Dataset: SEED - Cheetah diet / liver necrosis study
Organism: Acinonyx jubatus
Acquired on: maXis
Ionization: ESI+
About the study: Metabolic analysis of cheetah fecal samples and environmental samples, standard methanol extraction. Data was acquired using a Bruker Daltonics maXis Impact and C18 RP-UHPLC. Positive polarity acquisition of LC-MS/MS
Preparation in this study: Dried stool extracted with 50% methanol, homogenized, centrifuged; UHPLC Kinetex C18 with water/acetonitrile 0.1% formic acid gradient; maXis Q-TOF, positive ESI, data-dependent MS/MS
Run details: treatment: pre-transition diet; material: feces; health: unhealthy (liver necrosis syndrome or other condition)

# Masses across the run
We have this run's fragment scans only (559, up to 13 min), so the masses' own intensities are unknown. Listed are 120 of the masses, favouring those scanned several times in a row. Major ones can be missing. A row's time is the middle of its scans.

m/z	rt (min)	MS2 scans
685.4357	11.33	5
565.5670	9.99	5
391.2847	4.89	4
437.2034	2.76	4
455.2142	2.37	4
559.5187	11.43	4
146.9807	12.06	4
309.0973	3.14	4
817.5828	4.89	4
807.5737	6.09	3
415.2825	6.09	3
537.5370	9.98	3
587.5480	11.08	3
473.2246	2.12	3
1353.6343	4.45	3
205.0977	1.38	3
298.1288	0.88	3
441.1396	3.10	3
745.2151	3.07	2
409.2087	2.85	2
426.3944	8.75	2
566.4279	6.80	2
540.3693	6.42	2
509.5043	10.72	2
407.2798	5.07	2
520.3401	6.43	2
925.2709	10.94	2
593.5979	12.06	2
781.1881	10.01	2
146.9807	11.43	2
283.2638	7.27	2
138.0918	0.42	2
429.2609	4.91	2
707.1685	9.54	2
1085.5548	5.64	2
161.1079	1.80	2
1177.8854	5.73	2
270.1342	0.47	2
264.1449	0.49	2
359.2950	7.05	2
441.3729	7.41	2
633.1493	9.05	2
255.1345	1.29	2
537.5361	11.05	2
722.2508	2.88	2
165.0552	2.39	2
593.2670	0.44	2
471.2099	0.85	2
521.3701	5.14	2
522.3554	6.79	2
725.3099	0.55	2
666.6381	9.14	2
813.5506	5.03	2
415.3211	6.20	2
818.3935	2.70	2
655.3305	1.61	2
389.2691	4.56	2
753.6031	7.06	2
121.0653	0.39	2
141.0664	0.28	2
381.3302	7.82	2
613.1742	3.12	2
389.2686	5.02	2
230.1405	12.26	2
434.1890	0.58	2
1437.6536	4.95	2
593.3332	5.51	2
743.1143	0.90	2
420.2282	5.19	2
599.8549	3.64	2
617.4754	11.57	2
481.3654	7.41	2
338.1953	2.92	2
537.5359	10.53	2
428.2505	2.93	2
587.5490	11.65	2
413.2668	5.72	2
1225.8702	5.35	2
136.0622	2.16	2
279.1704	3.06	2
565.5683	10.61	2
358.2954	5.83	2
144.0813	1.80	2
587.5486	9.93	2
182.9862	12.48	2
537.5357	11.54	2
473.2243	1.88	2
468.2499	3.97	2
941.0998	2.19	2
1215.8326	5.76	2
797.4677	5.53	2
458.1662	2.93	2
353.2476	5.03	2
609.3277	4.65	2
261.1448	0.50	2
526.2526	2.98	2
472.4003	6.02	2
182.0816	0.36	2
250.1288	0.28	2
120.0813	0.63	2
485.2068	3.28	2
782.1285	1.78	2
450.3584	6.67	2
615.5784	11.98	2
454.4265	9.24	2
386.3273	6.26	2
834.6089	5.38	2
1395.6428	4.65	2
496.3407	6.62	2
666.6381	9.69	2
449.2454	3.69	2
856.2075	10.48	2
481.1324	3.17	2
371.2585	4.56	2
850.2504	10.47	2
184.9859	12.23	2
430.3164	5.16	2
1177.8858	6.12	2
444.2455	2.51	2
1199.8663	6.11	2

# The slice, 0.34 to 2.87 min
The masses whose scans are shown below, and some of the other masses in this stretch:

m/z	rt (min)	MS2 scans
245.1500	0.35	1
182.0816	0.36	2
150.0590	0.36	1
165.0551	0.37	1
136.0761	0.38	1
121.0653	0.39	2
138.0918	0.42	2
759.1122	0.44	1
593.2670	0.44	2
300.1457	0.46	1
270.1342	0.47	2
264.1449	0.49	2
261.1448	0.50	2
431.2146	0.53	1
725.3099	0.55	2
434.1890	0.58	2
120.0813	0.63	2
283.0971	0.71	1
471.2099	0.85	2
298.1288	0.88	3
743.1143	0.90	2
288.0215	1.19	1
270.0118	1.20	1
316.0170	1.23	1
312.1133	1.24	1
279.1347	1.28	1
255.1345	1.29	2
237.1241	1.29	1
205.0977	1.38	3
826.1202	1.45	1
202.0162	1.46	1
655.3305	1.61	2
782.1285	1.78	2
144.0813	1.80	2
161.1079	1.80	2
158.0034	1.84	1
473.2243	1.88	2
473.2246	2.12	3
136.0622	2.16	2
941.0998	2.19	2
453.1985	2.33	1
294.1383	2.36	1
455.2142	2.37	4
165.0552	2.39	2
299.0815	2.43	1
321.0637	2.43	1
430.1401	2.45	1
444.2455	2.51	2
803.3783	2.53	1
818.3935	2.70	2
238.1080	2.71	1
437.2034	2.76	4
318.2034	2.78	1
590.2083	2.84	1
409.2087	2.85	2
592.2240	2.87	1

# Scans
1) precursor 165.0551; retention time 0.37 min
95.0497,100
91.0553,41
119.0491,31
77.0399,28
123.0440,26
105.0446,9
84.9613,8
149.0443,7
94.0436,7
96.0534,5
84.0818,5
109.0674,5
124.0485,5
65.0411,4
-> Composition C9H9O3+; not identified further. Estimated probability 1.00.
Fragment ions:
123.0440: C7H7O2+
119.0491: C8H7O+
95.0497: C6H7O+
91.0553: C7H7+

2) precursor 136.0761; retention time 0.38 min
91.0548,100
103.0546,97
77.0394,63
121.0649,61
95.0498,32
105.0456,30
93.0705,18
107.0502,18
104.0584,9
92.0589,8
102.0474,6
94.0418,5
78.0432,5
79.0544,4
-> Composition C8H10NO+; not identified further. Possibly formed in the source. Estimated probability 1.00.
Fragment ions:
107.0502: C7H7O+
95.0498: C6H7O+
93.0705: C7H9+
91.0548: C7H7+
79.0544: C6H7+
77.0394: C6H5+

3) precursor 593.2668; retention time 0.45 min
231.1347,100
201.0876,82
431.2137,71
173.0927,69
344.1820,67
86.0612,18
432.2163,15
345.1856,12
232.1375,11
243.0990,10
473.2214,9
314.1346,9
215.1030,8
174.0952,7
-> Ion C24H41N4O13+, likely [M+H]+ of C24H40N4O13; structure open. Estimated probability 0.93. Class: Carboxylic acids and derivatives.
Fragment ions:
344.1820: C15H26N3O6+
314.1346: C13H20N3O6+
243.0990: C10H15N2O5+
231.1347: C10H19N2O4+
215.1030: C9H15N2O4+
201.0876: C8H13N2O4+
173.0927: C7H13N2O3+
86.0612: C4H8NO+
Candidates for C24H40N4O13 [M+H]+, with the chance of each:
CC(C)C(NC(=O)C1CC(O)CN1C(=O)C1CC(O)CN1C(=O)C(N)COC1OC(CO)C(O)C(O)C1O)C(=O)O (in silico) (0.14)
something else (0.86)

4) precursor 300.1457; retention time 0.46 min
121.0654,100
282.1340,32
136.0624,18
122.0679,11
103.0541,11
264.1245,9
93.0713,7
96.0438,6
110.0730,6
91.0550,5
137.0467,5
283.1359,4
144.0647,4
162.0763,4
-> Ion C14H22NO6+, likely [M+H]+ of C14H21NO6; structure open. Estimated probability 0.95.
Fragment ions:
282.1340: C14H20NO5+
264.1245: C14H18NO4+
162.0763: C6H12NO4+
121.0654: C8H9O+
103.0541: C8H7+
96.0438: C5H6NO+
91.0550: C7H7+
Candidates for C14H21NO6 [M+H]+, with the chance of each:
Oc1ccc(CCNCC2(O)OCC(O)C(O)C2O)cc1 (in silico) (0.06)
OCC1OC(O)(CNCCc2ccc(O)cc2)C(O)C1O (in silico) (0.05)
something else (0.89)

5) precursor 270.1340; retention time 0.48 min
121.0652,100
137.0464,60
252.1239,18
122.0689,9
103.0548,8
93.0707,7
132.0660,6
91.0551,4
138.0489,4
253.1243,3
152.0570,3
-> Ion C13H20NO5+, likely [M+H]+ of C13H19NO5; structure open. Estimated probability 0.96. Class: Phenols.
Fragment ions:
252.1239: C13H18NO4+
132.0660: C5H10NO3+
121.0652: C8H9O+
103.0548: C8H7+
93.0707: C7H9+
91.0551: C7H7+

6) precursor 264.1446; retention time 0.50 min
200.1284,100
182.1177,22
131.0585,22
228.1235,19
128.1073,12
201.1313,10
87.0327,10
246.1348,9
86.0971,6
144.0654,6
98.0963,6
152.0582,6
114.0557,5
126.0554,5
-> Ion C11H22NO6+, likely [M+H]+ of C11H21NO6; structure open. Estimated probability 0.99. Class: Carboxylic acids and derivatives.
Fragment ions:
246.1348: C11H20NO5+
228.1235: C11H18NO4+
200.1284: C10H18NO3+
182.1177: C10H16NO2+
144.0654: C6H10NO3+
128.1073: C7H14NO+
126.0554: C6H8NO2+
114.0557: C5H8NO2+
98.0963: C6H12N+
86.0971: C5H12N+
Candidates for C11H21NO6 [M+H]+, with the chance of each:
CC(C)CC(NCC(=O)C(O)C(O)CO)C(=O)O (0.19)
CC(C)CC(NCC1(O)OCC(O)C1O)C(=O)O (in silico) (0.16)
something else (0.65)

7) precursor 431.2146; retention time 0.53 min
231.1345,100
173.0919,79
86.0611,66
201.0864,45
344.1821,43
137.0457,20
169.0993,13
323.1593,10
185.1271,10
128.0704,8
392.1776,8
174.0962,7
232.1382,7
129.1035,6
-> Ion C18H31N4O8+, likely [M+H]+ of C18H30N4O8; structure open. Estimated probability 0.96.
Fragment ions:
344.1821: C15H26N3O6+
231.1345: C10H19N2O4+
173.0919: C7H13N2O3+
129.1035: C6H13N2O+
128.0704: C6H10NO2+
86.0611: C4H8NO+
Candidates for C18H30N4O8 [M+H]+, with the chance of each:
CC(C)C(NC(=O)C1CC(O)CN1C(=O)C1CC(O)CN1C(=O)C(N)CO)C(=O)O (in silico) (0.20)
something else (0.80)

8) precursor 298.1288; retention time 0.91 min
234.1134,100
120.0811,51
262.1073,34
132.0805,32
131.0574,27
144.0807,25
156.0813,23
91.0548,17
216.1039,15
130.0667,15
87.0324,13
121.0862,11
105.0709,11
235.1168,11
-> Ion C14H20NO6+, likely [M+H]+ of C14H19NO6; structure open. Estimated probability 0.99. Class: Carboxylic acids and derivatives.
Fragment ions:
262.1073: C14H16NO4+
234.1134: C13H16NO3+
156.0813: C11H10N+
144.0807: C10H10N+
132.0805: C9H10N+
120.0811: C8H10N+
105.0709: C8H9+
91.0548: C7H7+
Candidates for C14H19NO6 [M+H]+, with the chance of each:
O=C(O)C(Cc1ccccc1)NCC1(O)OCC(O)C1O (0.28)
O=CC(NC(Cc1ccccc1)C(=O)O)C(O)C(O)CO (in silico) (0.05)
O=C(O)C(Cc1ccccc1)N=CC(O)C(O)C(O)CO (in silico) (0.03)
something else (0.64)

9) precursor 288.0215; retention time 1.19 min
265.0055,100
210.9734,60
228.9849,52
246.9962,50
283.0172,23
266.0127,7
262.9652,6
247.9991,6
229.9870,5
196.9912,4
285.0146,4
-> Likely metal adduct ion. Estimated probability 0.62.

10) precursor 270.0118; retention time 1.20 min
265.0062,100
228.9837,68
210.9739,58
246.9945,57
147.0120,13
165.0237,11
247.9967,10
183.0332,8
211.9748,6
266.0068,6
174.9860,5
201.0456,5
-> Likely metal adduct ion. Estimated probability 0.77.

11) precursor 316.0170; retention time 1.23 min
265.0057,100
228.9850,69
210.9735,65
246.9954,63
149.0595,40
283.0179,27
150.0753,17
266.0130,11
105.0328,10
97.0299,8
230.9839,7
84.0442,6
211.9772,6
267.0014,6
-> Low-mass fragments fit 84.0442 C4H6NO+.

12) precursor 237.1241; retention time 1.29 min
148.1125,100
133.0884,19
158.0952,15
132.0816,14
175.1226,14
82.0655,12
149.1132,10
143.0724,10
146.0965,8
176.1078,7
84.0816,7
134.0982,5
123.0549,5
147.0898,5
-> Composition C12H17N2O3+; not identified further. Estimated probability 0.99.
Fragment ions:
176.1078: C11H14NO+
175.1226: C11H15N2+
148.1125: C10H14N+
146.0965: C10H12N+
132.0816: C9H10N+
123.0549: C6H7N2O+
84.0816: C5H10N+
82.0655: C5H8N+

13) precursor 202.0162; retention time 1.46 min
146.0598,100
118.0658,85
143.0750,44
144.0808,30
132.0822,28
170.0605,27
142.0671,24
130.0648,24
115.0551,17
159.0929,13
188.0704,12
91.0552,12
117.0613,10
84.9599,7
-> Unassigned.

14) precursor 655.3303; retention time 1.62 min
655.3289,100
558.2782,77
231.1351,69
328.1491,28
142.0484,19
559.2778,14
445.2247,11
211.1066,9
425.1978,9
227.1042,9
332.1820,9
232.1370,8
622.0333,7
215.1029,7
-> Ion C29H47N6O11+, likely [M+H]+ of C29H46N6O11; structure open. Estimated probability 0.95. Class: Carboxylic acids and derivatives.
Fragment ions:
655.3289: precursor
559.2778: C28H39N4O8+
558.2782: C24H40N5O10+
332.1820: C14H26N3O6+
215.1029: C9H15N2O4+
142.0484: C4H6N4O2+•
Candidates for C29H46N6O11 [M+H]+, with the chance of each:
CC(C)C(NC(=O)C1CC(O)CN1C(=O)C(NC(=O)C1CC(O)CN1C(=O)C1CC(O)CN1C(=O)C1CCCN1)C(C)O)C(=O)O (in silico) (0.16)
something else (0.84)

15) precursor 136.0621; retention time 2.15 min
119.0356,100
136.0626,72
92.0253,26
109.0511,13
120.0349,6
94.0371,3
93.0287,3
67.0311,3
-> Adenine, C5H5N5, [M+H]+, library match (level 2). SMILES Nc1ncnc2[nH]cnc12. Compound class: Organoheterocyclic compounds > Imidazopyrimidines.
Fragment ions:
136.0626: precursor
119.0356: C5H3N4+
109.0511: C4H5N4+
92.0253: C4H2N3+

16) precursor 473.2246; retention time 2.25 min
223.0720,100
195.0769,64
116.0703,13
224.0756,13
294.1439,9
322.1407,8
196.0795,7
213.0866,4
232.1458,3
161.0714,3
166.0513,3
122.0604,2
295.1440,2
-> Low-mass fragments fit 116.0703 C5H10NO2+. Ranked ion formulas (unconfirmed): C20H33N4O9+ 0.10.

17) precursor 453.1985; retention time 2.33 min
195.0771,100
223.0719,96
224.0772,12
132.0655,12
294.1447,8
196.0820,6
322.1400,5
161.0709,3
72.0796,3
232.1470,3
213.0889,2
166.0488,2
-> Tentative composition C20H29N4O8+. Estimated probability 0.66.
Fragment ions:
322.1400: C15H20N3O5+
294.1447: C14H20N3O4+
223.0719: C10H11N2O4+
195.0771: C9H11N2O3+
132.0655: C5H10NO3+

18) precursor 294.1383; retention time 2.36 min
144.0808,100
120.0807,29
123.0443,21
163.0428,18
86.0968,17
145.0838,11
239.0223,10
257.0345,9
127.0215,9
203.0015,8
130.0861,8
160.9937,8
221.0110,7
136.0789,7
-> Ranked ion formulas (unconfirmed): C12H24NO5S+ 0.51. The first would be C12H23NO5S as [M+H]+. If C12H24NO5S+: peaks explained: 163.0428 C6H11O3S+, 144.0808 C10H10N+, 136.0789 C5H14NOS+, 130.0861 C6H12NO2+, 127.0215 C6H7OS+, 123.0443 C7H7O2+, 120.0807 C8H10N+, 86.0968 C5H12N+.

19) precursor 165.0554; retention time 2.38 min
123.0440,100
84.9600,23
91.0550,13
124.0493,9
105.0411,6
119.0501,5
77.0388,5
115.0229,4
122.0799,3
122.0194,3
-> Composition C9H9O3+; not identified further. Estimated probability 1.00.
Fragment ions:
123.0440: C7H7O2+
119.0501: C8H7O+
91.0550: C7H7+
77.0388: C6H5+

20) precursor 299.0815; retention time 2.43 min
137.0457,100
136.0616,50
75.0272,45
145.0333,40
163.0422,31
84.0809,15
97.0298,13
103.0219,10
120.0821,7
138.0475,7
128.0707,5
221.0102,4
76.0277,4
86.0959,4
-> Level 3: C11H14N4O4S | [M+H]+ | 5'-Methylthioinosine or isomer | c1nc2c(ncn2C2OC(CSC)C(O)C2O)c(=O)[nH]1. Belongs to Nucleosides, nucleotides, and analogues / 5-deoxyribonucleosides.
Fragment ions:
163.0422: C6H11O3S+
137.0457: C5H5N4O+
103.0219: C4H7OS+
75.0272: C3H7S+

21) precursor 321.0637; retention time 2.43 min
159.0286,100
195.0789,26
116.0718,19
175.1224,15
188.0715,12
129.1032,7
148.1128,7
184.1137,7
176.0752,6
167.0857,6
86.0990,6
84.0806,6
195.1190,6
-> Elutes with scan 20, and the two masses fit one molecule, C11H14N4O4S, as [M+H]+ there and [M+Na]+ here. [M+Na]+ of C11H14N4O4S; a weak lead is 5'-Methylthioinosine, CSCC1OC(n2cnc3c(=O)[nH]cnc32)C(O)C1O or something close to it. A better scan would help confirm this. Estimated probability 0.63.
Fragment ions:
159.0286: C5H4N4NaO+
148.1128: C10H14N+
116.0718: C5H10NO2+
84.0806: C5H10N+
Candidates for C11H14N4O4S [M+Na]+, with the chance of each:
5'-Methylthioinosine, CSCC1OC(n2cnc3c(=O)[nH]cnc32)C(O)C1O (0.14)
something else (0.86)

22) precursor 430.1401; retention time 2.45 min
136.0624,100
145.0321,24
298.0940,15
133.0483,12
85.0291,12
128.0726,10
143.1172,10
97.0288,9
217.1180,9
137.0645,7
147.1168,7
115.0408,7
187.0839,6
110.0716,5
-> Ion C16H24N5O7S+, likely [M+H]+ of C16H23N5O7S; structure open. A better scan would help confirm this. Estimated probability 0.80.
Fragment ions:
217.1180: C9H17N2O4+
187.0839: C6H11N4O3+
147.1168: C11H15+
145.0321: C6H9O2S+
136.0624: C5H6N5+
110.0716: C5H8N3+
97.0288: C5H5O2+
85.0291: C4H5O2+
Candidates for C16H23N5O7S [M+H]+, with the chance of each:
CSCC1OC(n2cnc3c(NC4OC(CO)C(O)C4O)ncnc32)C(O)C1O (in silico) (0.14)
something else (0.86)

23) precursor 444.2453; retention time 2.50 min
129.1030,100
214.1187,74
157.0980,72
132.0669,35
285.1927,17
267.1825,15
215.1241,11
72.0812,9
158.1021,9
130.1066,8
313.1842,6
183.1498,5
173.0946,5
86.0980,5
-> Ion C19H34N5O7+, likely [M+H]+ of C19H33N5O7; structure open. Estimated probability 0.98. Class: Carboxylic acids and derivatives.
Fragment ions:
285.1927: C13H25N4O3+
214.1187: C9H16N3O3+
183.1498: C10H19N2O+
157.0980: C7H13N2O2+
132.0669: C5H10NO3+
129.1030: C6H13N2O+
72.0812: C4H10N+
Candidates for C19H33N5O7 [M+H]+, with the chance of each:
CC(C)C(NC(=O)CN)C(=O)NCC(=O)NC(C(=O)N1CC(O)CC1C(=O)O)C(C)C (in silico) (0.18)
something else (0.82)

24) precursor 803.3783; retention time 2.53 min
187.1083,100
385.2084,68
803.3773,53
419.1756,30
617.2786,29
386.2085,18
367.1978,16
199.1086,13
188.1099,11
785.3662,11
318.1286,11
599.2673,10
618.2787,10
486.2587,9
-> Tentative composition C32H60N8NaO10S2+. This ion alone may not settle the call. Estimated probability 0.52.
Fragment ions:
803.3773: precursor
785.3662: C32H58N8NaO9S2+
187.1083: C8H15N2O3+

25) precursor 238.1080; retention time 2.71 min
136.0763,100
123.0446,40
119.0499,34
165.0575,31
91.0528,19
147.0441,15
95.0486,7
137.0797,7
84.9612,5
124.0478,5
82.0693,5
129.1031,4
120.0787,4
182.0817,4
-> [M+H]+ of C12H15NO4; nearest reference CCC(=O)NC(Cc1ccc(O)cc1)C(=O)O, or a close isomer.
Fragment ions:
182.0817: C9H12NO3+
165.0575: C12H7N+•
147.0441: C9H7O2+
136.0763: C8H10NO+
123.0446: C7H7O2+
119.0499: C8H7O+
95.0486: C6H7O+

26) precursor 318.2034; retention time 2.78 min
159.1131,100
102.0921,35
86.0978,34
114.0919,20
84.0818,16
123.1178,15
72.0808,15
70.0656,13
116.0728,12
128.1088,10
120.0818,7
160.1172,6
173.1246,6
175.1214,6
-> Ion C14H28N3O5+, likely [M+H]+ of C14H27N3O5; structure open. Estimated probability 0.94. Class: Carboxylic acids and derivatives.
Fragment ions:
159.1131: C7H15N2O2+
123.1178: C9H15+
120.0818: C8H10N+
114.0919: C6H12NO+
102.0921: C5H12NO+
84.0818: C5H10N+
72.0808: C4H10N+
70.0656: C4H8N+
Candidates for C14H27N3O5 [M+H]+, with the chance of each:
Ser-Val-Leu, CC(C)CC(NC(=O)C(NC(=O)C(N)CO)C(C)C)C(=O)O (0.13)
Ser-Val-Ile, CCC(C)C(NC(=O)C(NC(=O)C(N)CO)C(C)C)C(=O)O (0.07)
something else (0.80)

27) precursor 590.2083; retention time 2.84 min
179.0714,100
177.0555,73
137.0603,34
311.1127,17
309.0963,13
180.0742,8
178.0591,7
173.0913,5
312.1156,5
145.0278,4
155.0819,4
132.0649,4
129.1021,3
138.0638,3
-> Tentative composition C25H36NO15+. This ion alone may not settle the call. Estimated probability 0.55.
Fragment ions:
311.1127: C15H19O7+
309.0963: C15H17O7+
179.0714: C10H11O3+
177.0555: C10H9O3+
137.0603: C8H9O2+

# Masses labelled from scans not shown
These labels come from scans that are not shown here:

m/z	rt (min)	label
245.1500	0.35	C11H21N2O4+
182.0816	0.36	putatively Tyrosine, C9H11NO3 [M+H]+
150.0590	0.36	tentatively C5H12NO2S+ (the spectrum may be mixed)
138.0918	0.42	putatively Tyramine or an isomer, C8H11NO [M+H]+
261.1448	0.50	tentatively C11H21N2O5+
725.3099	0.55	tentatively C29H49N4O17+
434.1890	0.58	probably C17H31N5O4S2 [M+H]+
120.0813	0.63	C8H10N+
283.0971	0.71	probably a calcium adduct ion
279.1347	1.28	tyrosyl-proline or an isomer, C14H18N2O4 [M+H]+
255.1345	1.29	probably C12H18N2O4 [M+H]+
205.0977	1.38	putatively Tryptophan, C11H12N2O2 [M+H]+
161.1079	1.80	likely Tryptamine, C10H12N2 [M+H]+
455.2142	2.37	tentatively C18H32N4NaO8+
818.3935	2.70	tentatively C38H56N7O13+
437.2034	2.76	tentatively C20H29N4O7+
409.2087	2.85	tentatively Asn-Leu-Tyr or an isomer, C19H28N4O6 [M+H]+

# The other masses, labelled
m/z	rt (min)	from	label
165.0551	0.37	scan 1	C9H9O3+
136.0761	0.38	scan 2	C8H10NO+
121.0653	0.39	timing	probably [M+H-NH3]+ of the molecule that gives 138.0918 (putatively Tyramine or an isomer)
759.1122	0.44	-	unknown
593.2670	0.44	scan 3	probably C24H40N4O13 [M+H]+
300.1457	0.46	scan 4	probably C14H21NO6 [M+H]+
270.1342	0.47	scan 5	probably C13H19NO5 [M+H]+
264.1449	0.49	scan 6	probably C11H21NO6 [M+H]+
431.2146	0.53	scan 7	probably C18H30N4O8 [M+H]+
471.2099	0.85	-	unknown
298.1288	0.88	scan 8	probably C14H19NO6 [M+H]+
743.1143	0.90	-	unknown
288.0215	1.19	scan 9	probably a metal adduct ion
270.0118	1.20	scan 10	probably a metal adduct ion
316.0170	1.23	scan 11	unknown
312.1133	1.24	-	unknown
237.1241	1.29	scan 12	C12H17N2O3+
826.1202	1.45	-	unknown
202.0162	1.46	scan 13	unknown
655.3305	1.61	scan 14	probably C29H46N6O11 [M+H]+
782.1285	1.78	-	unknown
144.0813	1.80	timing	probably [M+H-NH3]+ of the molecule that gives 161.1079 (likely Tryptamine)
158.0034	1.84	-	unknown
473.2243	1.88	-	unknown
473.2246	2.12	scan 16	unknown
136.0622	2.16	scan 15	putatively Adenine, C5H5N5 [M+H]+
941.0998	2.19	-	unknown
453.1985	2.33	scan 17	tentatively C20H29N4O8+
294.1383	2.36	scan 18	unknown
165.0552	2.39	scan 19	C9H9O3+
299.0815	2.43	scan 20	tentatively 5'-Methylthioinosine or an isomer, C11H14N4O4S [M+H]+
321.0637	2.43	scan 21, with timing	probably [M+Na]+ of the molecule that gives 299.0815 (tentatively 5'-Methylthioinosine or an isomer)
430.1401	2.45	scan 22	probably C16H23N5O7S [M+H]+
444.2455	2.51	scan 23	probably C19H33N5O7 [M+H]+
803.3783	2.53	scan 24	tentatively C32H60N8NaO10S2+
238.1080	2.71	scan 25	tentatively CCC(=O)NC(Cc1ccc(O)cc1)C(=O)O or an isomer, C12H15NO4 [M+H]+
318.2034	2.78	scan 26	probably C14H27N3O5 [M+H]+
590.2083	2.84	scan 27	tentatively C25H36NO15+
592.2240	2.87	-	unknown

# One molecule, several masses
- At 0.42 min, 2 masses probably come from one molecule, putatively Tyramine or an isomer (C8H11NO): 138.0918 [M+H]+ and 121.0653 [M+H-NH3]+.
- At 1.80 min, 2 masses probably come from one molecule, likely Tryptamine (C10H12N2): 161.1079 [M+H]+ and 144.0813 [M+H-NH3]+.
- At 2.43 min, 2 masses probably come from one molecule, tentatively 5'-Methylthioinosine or an isomer (C11H14N4O4S): 299.0815 [M+H]+ and 321.0637 [M+Na]+.